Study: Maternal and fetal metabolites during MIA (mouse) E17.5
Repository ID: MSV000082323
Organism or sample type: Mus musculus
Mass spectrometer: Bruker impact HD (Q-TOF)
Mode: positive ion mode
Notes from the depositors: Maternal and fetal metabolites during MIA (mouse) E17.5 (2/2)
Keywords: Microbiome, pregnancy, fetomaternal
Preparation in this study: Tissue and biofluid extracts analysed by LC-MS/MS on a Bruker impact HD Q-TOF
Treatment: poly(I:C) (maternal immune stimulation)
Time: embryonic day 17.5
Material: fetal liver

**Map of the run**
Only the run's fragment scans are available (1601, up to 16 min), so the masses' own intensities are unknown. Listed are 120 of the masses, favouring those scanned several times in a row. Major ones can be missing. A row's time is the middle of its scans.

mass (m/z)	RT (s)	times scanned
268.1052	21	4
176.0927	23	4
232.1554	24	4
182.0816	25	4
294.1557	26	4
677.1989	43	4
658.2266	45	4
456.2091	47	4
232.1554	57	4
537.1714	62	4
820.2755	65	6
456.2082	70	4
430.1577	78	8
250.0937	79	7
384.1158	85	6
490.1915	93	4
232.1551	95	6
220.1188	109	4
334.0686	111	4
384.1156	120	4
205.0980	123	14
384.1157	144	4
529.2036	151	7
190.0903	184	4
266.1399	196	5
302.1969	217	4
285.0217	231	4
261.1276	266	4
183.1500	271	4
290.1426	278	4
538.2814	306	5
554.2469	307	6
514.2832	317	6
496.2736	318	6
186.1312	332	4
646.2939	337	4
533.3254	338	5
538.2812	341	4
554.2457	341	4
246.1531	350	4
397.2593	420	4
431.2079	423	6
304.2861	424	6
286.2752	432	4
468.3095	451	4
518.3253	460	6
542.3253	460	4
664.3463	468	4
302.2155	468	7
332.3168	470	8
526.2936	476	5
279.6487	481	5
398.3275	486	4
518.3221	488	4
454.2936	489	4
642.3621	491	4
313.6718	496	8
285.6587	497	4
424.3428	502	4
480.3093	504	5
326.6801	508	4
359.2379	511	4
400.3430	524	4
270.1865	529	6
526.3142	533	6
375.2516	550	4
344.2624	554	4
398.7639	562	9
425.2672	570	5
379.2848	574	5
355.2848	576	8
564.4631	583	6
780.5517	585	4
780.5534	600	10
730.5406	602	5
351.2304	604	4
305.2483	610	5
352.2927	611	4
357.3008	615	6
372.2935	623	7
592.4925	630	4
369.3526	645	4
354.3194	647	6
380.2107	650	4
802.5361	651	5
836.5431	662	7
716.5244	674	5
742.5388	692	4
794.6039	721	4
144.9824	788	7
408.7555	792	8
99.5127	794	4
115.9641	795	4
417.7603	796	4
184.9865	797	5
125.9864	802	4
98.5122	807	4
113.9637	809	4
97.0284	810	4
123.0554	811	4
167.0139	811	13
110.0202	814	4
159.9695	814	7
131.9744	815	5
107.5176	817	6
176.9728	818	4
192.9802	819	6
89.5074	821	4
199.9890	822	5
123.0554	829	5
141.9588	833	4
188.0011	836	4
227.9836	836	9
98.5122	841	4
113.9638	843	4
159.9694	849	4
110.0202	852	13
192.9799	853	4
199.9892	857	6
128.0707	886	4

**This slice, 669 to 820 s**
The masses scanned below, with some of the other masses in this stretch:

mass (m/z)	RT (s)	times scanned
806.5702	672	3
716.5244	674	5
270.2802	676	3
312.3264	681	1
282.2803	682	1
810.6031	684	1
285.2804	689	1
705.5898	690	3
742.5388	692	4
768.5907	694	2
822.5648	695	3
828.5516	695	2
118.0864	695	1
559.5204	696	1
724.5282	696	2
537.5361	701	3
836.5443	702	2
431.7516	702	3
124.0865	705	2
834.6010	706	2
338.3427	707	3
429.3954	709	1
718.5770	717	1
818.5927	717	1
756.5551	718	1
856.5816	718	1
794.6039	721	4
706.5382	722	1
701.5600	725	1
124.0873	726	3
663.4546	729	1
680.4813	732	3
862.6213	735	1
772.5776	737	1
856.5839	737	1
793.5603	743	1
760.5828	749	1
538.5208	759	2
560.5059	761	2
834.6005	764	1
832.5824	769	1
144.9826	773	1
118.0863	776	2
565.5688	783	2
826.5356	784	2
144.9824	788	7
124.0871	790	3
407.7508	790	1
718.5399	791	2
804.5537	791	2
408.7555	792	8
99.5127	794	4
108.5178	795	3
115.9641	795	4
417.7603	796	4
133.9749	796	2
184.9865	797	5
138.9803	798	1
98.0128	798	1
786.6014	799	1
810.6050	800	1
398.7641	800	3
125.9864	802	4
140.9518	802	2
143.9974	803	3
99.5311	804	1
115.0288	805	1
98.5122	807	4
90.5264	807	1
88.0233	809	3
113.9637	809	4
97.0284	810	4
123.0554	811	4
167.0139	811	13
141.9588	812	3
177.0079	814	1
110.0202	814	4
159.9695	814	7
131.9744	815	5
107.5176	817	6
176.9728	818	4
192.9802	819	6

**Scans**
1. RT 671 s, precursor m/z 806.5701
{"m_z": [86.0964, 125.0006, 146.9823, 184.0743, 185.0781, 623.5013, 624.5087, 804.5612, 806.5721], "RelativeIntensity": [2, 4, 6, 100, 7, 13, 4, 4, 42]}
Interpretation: Ion C46H81NO8P+, likely [M+H]+ of C46H80NO8P; structure open. Likely class: Glycerophospholipids.
Fragment ions:
  184.0743 C5H15NO4P+
  806.5721 precursor

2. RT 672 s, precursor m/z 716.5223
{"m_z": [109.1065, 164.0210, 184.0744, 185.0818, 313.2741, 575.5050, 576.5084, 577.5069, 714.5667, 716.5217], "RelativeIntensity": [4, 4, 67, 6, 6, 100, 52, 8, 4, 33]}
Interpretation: Ion formula C39H75NO8P+; adduct and structure open. Likely class: Glycerophospholipids.
Fragment ions:
  184.0744 C5H15NO4P+
  185.0818 C9H13O4+
  313.2741 C19H37O3+
  575.5050 C37H67O4+ (C2H8NO4P lost)
  576.5084 C33H71NO4P+ (C6H4O4 lost)
  716.5217 precursor

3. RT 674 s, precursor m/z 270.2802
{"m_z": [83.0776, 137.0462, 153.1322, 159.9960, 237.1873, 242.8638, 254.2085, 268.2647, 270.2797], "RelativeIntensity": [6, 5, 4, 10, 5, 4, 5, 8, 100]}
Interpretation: Ion formula probably C17H36NO+. This scan alone may not settle the call.

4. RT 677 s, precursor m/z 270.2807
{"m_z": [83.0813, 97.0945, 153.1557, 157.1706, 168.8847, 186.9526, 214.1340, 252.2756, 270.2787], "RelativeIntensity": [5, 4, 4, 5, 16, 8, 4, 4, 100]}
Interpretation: Ion formula probably C17H36NO+. This scan alone may not settle the call.

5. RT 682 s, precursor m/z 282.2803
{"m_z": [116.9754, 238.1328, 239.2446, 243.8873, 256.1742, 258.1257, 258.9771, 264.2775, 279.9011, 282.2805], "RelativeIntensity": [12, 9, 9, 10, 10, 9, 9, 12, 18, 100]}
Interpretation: Ion formula probably C18H36NO+. This scan alone may not settle the call.

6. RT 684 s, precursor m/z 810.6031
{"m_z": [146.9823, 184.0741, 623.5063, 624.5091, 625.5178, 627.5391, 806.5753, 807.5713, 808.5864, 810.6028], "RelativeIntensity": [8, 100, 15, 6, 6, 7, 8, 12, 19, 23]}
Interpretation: Ion C46H85NO8P+, likely [M+H]+ of C46H84NO8P; structure open. Likely class: Glycerophospholipids.
Fragment ions:
  184.0741 C5H15NO4P+
  623.5063 C37H70NO4P+•
  810.6028 precursor

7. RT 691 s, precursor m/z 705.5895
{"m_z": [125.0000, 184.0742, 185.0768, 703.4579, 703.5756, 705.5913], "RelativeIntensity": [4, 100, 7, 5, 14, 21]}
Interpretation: Lipid: SM 34:0;O2 (C39H81N2O6P, [M+H]+). Only the total of carbons and double bonds is known.
Fragment ions:
  125.0000 C2H6O4P+
  184.0742 C5H15NO4P+
  705.5913 precursor

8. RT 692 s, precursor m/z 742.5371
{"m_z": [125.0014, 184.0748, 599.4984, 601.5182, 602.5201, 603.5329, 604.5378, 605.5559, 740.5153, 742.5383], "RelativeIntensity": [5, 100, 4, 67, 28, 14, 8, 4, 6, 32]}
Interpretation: Ion formula C41H77NO8P+; adduct and structure open. Likely class: Glycerophospholipids.
Fragment ions:
  184.0748 C12H10NO+
  601.5182 C39H69O4+ (C2H8NO4P lost)
  603.5329 C39H71O4+ (C2H6NO4P lost)
  742.5383 precursor

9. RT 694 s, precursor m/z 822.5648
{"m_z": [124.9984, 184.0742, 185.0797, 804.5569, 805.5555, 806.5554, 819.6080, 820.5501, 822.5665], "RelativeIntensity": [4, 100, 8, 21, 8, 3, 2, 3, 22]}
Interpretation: Lipid PC 38:6;O (C46H80NO9P, [M+H]+); chains and positions are not fixed. This scan alone may not settle the call.
Fragment ions:
  184.0742 C5H15NO4P+
  804.5569 C46H79NO8P+ (H2O lost)
  822.5665 precursor

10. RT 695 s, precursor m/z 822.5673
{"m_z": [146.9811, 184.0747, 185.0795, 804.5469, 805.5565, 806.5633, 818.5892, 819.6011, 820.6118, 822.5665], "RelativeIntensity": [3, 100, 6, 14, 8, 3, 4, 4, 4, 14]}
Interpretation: Lipid PC 38:6;O (C46H80NO9P, [M+H]+); chains and positions are not fixed. This scan alone may not settle the call.

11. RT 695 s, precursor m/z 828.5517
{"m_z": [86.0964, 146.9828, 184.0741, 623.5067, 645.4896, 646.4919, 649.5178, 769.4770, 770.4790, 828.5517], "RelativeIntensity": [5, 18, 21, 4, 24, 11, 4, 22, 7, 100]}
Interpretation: Tentatively the lipid PC 38:6 (C46H80NO8P, [M+Na]+).
Fragment ions:
  86.0964 C5H12N+
  146.9828 C2H5NaO4P+
  769.4770 C43H71NaO8P+ (C3H9N lost)
  828.5517 precursor

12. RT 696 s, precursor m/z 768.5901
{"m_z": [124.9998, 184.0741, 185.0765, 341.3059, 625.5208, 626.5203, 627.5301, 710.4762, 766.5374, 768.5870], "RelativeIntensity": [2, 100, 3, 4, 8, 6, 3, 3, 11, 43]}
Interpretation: Lipid PC O-36:4 (C44H82NO7P, [M+H]+); chains and positions are not fixed.
Fragment ions:
  184.0741 C5H15NO4P+
  341.3059 C21H41O3+
  768.5870 precursor

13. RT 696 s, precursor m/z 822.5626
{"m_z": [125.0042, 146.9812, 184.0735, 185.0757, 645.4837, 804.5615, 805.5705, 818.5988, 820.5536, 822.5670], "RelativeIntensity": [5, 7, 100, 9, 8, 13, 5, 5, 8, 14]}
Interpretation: Lipid PC 38:6;O (C46H80NO9P, [M+H]+); chains and positions are not fixed. This scan alone may not settle the call.
Fragment ions:
  184.0735 C5H15NO4P+
  822.5670 precursor

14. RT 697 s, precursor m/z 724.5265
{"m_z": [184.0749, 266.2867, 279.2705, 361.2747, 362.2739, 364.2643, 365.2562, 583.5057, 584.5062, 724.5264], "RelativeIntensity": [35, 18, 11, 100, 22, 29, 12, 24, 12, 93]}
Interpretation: Ion formula C41H75NO7P+; adduct and structure open.
Fragment ions:
  184.0749 C12H10NO+
  361.2747 C23H37O3+
  364.2643 C25H34NO+
  583.5057 C39H67O3+ (C2H8NO4P lost)
  724.5264 precursor

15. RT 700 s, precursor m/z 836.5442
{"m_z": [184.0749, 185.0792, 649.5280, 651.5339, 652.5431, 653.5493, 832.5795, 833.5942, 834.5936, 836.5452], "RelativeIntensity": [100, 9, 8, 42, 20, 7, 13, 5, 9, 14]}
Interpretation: Ion C46H79NO10P+, likely [M+H]+ of C46H78NO10P; structure open. Likely class: Glycerophospholipids.
Fragment ions:
  184.0749 C12H10NO+
  652.5431 C39H75NO4P+ (C7H4O6 lost)
  836.5452 precursor

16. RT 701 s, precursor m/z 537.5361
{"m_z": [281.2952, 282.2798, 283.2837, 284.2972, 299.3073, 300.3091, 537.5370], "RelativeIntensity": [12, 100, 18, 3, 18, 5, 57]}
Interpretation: Ion C34H69N2O2+, likely [M+H]+ of C34H68N2O2; structure open. This scan alone may not settle the call.
Structure candidates for C34H68N2O2 [M+H]+, most likely first:
  N-[2-(hexadecanoylamino)ethyl]hexadecanamide, CCCCCCCCCCCCCCCC(=O)NCCNC(=O)CCCCCCCCCCCCCCC, p=0.27
  2-hexyl-N-[2-(2-hexyldecanoylamino)ethyl]decanamide, CCCCCCCCC(CCCCCC)C(=O)NCCNC(=O)C(CCCCCC)CCCCCCCC, p=0.03
  not listed, p=0.70
Fragment ions:
  281.2952 C18H37N2+
  282.2798 C18H36NO+
  299.3073 C18H39N2O+
  537.5370 precursor

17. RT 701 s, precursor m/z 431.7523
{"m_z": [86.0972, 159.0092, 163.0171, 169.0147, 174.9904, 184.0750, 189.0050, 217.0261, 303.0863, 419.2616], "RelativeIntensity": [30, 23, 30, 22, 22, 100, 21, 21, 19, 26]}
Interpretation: Small ions: 86.0972 C5H12N+.

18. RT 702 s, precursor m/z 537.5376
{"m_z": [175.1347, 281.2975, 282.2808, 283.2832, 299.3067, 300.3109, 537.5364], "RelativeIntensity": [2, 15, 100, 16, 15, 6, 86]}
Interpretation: Ion C34H69N2O2+, likely [M+H]+ of C34H68N2O2; structure open. This scan alone may not settle the call.
Structure candidates for C34H68N2O2 [M+H]+, most likely first:
  N-[2-(hexadecanoylamino)ethyl]hexadecanamide, CCCCCCCCCCCCCCCC(=O)NCCNC(=O)CCCCCCCCCCCCCCC, p=0.27
  2-hexyl-N-[2-(2-hexyldecanoylamino)ethyl]decanamide, CCCCCCCCC(CCCCCC)C(=O)NCCNC(=O)C(CCCCCC)CCCCCCCC, p=0.03
  not listed, p=0.70
Fragment ions:
  282.2808 C18H36NO+
  299.3067 C18H39N2O+
  537.5364 precursor

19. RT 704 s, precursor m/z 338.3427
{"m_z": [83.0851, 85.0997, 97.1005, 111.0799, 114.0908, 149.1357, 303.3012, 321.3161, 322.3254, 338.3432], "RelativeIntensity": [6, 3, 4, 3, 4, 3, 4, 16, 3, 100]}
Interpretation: Tentatively the lipid FA 22:1 amide (C22H43NO, [M+H]+).
Fragment ions:
  83.0851 C6H11+
  97.1005 C7H13+
  111.0799 C7H11O+
  114.0908 C6H12NO+
  321.3161 C22H41O+ (NH3 lost)
  338.3432 precursor

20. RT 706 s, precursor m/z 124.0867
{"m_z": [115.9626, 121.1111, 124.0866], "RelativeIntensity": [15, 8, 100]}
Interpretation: Ion formula C6H10N3+; adduct and structure open. This scan alone may not settle the call.

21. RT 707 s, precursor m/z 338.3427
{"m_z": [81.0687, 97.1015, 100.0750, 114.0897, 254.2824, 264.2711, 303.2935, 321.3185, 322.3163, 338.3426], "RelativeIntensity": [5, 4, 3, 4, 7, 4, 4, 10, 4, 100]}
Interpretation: Ion formula C22H44NO+; adduct and structure open. This scan alone may not settle the call.

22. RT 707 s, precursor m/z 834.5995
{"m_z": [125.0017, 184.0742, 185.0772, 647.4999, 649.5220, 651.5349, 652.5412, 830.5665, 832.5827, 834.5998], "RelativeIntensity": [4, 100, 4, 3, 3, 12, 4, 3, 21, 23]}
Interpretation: [M+H]+ of PC 40:6, C48H84NO8P (rule-based lipid annotation).
Fragment ions:
  184.0742 C5H15NO4P+
  834.5998 precursor

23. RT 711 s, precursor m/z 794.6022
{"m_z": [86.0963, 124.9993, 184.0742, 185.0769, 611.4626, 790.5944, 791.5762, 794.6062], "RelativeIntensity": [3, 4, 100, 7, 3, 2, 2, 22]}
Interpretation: ether phosphatidylcholine; PC O-38:5; C46H84NO7P; [M+H]+.
Fragment ions:
  124.9993 C2H6O4P+
  184.0742 C5H15NO4P+
  794.6062 precursor

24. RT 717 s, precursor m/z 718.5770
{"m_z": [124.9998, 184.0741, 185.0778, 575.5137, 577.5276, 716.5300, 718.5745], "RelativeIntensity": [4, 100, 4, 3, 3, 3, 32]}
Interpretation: Lipid: PC O-32:1 (C40H80NO7P, [M+H]+).
Fragment ions:
  124.9998 C2H6O4P+
  184.0741 C5H15NO4P+
  718.5745 precursor

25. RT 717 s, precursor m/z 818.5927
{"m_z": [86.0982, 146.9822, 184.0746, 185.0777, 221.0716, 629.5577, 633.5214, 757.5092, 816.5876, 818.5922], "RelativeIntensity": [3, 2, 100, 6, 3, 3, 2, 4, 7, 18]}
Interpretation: Probably PC 36:2;O2, C44H84NO10P, as [M+H]+. This scan alone may not settle the call.

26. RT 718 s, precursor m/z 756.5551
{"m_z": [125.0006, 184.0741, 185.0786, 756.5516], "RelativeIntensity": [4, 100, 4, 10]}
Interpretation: Level 3: PC 34:3 | C42H78NO8P | [M+H]+.
Fragment ions:
  125.0006 C2H6O4P+
  184.0741 C5H15NO4P+
  756.5516 precursor

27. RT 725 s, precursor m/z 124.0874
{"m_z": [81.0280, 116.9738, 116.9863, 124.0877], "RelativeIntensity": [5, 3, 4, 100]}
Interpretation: Ion formula probably C6H10N3+.

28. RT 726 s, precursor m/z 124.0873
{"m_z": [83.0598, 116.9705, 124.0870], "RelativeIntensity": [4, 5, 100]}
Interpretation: Ion formula probably C6H10N3+.

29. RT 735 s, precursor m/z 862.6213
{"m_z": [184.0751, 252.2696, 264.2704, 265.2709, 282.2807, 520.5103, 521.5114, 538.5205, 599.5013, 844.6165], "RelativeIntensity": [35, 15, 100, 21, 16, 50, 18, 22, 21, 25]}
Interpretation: Tentative: Hex2Cer 18:1;O2/16:0 (C46H87NO13, [M+H]+). Belongs to dihexosylceramide.
Fragment ions:
  252.2696 C17H34N+
  264.2704 C18H34N+
  282.2807 C18H36NO+
  520.5103 C34H66NO2+
  538.5205 C34H68NO3+
  844.6165 C46H86NO12+ (H2O lost)

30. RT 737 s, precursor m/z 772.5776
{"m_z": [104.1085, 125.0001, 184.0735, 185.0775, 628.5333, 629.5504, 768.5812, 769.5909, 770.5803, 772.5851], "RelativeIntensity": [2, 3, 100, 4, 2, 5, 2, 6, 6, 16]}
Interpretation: Ion formula probably C43H81NO8P+. The selected precursor is its M+2 isotope peak.

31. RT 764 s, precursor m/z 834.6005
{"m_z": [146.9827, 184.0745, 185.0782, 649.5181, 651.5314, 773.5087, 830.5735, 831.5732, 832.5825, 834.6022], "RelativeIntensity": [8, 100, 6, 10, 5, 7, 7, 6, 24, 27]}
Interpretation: Lipid PC 40:6 (C48H84NO8P, [M+H]+); chains and positions are not fixed.
Fragment ions:
  184.0745 C5H15NO4P+
  834.6022 precursor

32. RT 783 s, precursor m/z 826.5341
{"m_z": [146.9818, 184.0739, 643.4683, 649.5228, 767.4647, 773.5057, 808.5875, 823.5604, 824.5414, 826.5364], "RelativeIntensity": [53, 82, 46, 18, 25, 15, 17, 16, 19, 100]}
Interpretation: Ion formula probably C48H77NO8P+. This scan alone may not settle the call.
Fragment ions:
  184.0739 C5H15NO4P+
  767.4647 C45H68O8P+ (C3H9N lost)
  826.5364 precursor

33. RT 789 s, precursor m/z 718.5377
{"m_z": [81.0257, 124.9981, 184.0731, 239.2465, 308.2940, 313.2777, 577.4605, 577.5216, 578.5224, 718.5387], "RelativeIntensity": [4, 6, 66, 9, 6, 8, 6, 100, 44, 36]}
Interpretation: Ion formula C39H77NO8P+; adduct and structure open. Likely class: Glycerophospholipids.
Fragment ions:
  184.0731 C5H15NO4P+
  308.2940 C20H38NO+
  577.4605 C32H66O6P+ (C7H11NO2 lost)
  577.5216 C37H69O4+ (C2H8NO4P lost)
  718.5387 precursor

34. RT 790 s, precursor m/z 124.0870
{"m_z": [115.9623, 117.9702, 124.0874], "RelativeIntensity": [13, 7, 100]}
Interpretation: Ion formula probably C6H10N3+. This scan alone may not settle the call.

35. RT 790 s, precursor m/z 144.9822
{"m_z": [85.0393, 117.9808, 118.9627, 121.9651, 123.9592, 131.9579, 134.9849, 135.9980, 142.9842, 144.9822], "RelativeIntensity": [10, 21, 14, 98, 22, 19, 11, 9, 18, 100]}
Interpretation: Likely inorganic or metal-containing ion.

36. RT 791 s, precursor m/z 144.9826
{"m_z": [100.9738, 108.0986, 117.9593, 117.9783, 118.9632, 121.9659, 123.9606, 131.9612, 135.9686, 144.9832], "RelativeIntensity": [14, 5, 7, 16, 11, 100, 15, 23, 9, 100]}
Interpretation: Likely inorganic or metal-containing ion.

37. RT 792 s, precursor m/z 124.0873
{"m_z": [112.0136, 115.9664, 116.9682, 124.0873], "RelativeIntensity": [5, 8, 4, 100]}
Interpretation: Ion formula probably C6H10N3+.

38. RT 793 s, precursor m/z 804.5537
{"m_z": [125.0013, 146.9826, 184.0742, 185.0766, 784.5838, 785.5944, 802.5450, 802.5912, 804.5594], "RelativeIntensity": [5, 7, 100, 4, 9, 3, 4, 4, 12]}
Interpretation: Lipid PC 38:7 (C46H78NO8P, [M+H]+); chains and positions are not fixed.
Fragment ions:
  184.0742 C5H15NO4P+
  804.5594 precursor

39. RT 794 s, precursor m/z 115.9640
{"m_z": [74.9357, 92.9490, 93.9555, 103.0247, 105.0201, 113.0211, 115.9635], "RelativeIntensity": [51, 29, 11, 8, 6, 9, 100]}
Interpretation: Likely inorganic or metal-containing ion. This scan alone may not settle the call.

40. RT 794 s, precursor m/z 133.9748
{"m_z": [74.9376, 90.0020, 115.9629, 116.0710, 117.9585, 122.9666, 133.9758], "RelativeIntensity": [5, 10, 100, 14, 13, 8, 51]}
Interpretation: Likely inorganic or metal-containing ion.

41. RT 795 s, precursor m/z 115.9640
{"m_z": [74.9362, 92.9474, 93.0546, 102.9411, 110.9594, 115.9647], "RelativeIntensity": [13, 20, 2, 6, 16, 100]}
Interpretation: Likely inorganic or metal-containing ion.

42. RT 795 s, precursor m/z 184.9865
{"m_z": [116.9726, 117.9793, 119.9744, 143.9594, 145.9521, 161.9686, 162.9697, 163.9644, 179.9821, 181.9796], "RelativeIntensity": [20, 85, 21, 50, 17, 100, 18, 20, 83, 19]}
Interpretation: Likely inorganic or metal-containing ion.

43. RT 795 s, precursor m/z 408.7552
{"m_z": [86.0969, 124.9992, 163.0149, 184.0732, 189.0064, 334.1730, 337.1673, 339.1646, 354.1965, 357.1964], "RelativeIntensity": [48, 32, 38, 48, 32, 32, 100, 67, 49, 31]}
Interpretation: Small ions: 86.0969 C5H12N+.

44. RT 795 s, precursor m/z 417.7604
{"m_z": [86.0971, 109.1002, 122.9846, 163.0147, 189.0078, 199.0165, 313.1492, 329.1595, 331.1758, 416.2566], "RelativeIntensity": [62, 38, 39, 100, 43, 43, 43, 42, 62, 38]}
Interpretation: Small ions: 86.0971 C5H12N+. Possible markers: 86.0971 (leucine or isoleucine immonium).

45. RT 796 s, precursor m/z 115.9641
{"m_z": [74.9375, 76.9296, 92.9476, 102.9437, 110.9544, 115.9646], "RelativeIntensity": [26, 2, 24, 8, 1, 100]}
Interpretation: Likely inorganic or metal-containing ion.

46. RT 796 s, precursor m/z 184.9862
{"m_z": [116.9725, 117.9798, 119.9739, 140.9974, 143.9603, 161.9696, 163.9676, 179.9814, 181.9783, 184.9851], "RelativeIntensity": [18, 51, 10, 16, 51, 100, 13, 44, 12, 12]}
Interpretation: Likely inorganic or metal-containing ion.

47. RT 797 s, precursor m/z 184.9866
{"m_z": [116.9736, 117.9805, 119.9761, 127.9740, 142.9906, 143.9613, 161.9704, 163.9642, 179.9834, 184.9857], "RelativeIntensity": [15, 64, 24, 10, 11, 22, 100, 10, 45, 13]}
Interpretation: Likely inorganic or metal-containing ion.

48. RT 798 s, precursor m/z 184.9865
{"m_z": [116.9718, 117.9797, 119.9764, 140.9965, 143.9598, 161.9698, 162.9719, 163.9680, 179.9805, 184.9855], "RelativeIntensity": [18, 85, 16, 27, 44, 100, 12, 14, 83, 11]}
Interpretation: Likely inorganic or metal-containing ion.

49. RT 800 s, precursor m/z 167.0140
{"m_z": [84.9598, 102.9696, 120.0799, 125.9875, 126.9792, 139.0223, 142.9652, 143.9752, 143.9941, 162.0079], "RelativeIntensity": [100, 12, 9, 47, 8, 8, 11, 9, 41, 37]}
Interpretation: Likely inorganic or metal-containing ion.

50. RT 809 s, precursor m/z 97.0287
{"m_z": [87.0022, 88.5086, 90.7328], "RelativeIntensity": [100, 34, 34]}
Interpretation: Ion formula probably C5H5O2+. This scan alone may not settle the call.

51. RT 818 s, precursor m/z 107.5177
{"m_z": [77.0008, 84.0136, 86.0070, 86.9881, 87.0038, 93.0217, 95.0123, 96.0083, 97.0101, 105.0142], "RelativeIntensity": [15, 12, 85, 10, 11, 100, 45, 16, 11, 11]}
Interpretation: Not annotated.

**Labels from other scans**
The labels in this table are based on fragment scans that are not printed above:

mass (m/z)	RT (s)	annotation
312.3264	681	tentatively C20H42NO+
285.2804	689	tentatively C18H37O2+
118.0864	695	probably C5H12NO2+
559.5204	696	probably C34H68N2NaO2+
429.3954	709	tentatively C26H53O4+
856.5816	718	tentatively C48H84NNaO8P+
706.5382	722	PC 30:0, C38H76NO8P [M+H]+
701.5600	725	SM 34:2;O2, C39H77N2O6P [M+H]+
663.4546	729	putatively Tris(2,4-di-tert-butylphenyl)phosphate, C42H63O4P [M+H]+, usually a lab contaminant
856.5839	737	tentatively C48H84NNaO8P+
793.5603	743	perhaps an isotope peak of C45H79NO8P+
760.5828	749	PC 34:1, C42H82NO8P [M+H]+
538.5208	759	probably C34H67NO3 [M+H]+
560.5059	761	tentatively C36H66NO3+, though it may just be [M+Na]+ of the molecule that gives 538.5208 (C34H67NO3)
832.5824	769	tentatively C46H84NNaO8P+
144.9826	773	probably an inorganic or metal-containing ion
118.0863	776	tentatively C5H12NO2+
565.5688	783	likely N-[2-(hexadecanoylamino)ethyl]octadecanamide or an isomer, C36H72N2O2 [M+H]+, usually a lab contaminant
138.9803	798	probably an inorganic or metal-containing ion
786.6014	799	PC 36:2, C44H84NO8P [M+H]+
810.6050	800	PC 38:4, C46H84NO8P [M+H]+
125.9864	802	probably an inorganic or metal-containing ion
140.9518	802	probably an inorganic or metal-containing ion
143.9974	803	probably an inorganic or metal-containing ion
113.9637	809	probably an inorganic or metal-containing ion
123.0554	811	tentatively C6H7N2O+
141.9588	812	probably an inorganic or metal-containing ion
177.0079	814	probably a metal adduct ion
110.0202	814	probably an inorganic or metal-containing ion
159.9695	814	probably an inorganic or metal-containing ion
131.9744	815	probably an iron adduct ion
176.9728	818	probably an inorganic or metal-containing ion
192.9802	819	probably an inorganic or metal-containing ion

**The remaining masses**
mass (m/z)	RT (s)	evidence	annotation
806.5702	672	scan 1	probably C46H80NO8P [M+H]+
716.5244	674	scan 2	C39H75NO8P+
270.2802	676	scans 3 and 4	tentatively C17H36NO+
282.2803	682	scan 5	tentatively C18H36NO+
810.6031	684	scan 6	probably C46H84NO8P [M+H]+
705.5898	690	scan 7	SM 34:0;O2, C39H81N2O6P [M+H]+
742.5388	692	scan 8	C41H77NO8P+
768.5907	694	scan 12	PC O-36:4, C44H82NO7P [M+H]+
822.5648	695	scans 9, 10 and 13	likely PC 38:6;O, C46H80NO9P [M+H]+
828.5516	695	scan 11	tentatively PC 38:6, C46H80NO8P [M+Na]+
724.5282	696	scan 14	C41H75NO7P+
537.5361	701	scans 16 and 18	probably C34H68N2O2 [M+H]+
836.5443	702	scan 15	probably C46H78NO10P [M+H]+
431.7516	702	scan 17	unknown
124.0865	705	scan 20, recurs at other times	probably C6H10N3+ (perhaps background, or a peak's tail)
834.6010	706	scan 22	PC 40:6, C48H84NO8P [M+H]+
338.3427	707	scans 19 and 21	tentatively FA 22:1 amide, C22H43NO [M+H]+, usually a lab contaminant
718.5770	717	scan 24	PC O-32:1, C40H80NO7P [M+H]+
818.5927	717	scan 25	likely PC 36:2;O2, C44H84NO10P [M+H]+
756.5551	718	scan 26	PC 34:3, C42H78NO8P [M+H]+
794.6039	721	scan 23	PC O-38:5, C46H84NO7P [M+H]+
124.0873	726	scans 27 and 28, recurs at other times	tentatively C6H10N3+ (perhaps background, or a peak's tail)
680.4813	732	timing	probably [M+NH4]+ of the molecule that gives 663.4546 (putatively Tris(2,4-di-tert-butylphenyl)phosphate), usually a lab contaminant
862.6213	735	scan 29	tentatively Hex2Cer 18:1;O2/16:0 or an isomer, C46H87NO13 [M+H]+
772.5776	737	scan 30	perhaps an isotope peak of C43H81NO8P+
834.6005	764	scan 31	PC 40:6, C48H84NO8P [M+H]+
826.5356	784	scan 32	tentatively C48H77NO8P+
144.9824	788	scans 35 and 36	probably an inorganic or metal-containing ion
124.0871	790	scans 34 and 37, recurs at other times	tentatively C6H10N3+ (perhaps background, or a peak's tail)
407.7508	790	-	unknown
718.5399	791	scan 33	C39H77NO8P+
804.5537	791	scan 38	PC 38:7, C46H78NO8P [M+H]+
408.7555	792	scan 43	unknown
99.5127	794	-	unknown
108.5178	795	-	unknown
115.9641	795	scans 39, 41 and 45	probably an inorganic or metal-containing ion
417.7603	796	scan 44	unknown
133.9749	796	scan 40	probably an inorganic or metal-containing ion
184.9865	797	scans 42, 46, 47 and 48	probably an inorganic or metal-containing ion
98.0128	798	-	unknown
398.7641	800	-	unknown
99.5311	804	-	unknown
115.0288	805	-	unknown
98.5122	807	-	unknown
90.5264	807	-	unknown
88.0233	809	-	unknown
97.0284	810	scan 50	tentatively C5H5O2+
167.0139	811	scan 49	probably an inorganic or metal-containing ion
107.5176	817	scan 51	unknown

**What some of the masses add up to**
- At 729 s, 2 masses probably come from one molecule, putatively Tris(2,4-di-tert-butylphenyl)phosphate (C42H63O4P), usually a lab contaminant: 663.4546 [M+H]+ and 680.4813 [M+NH4]+.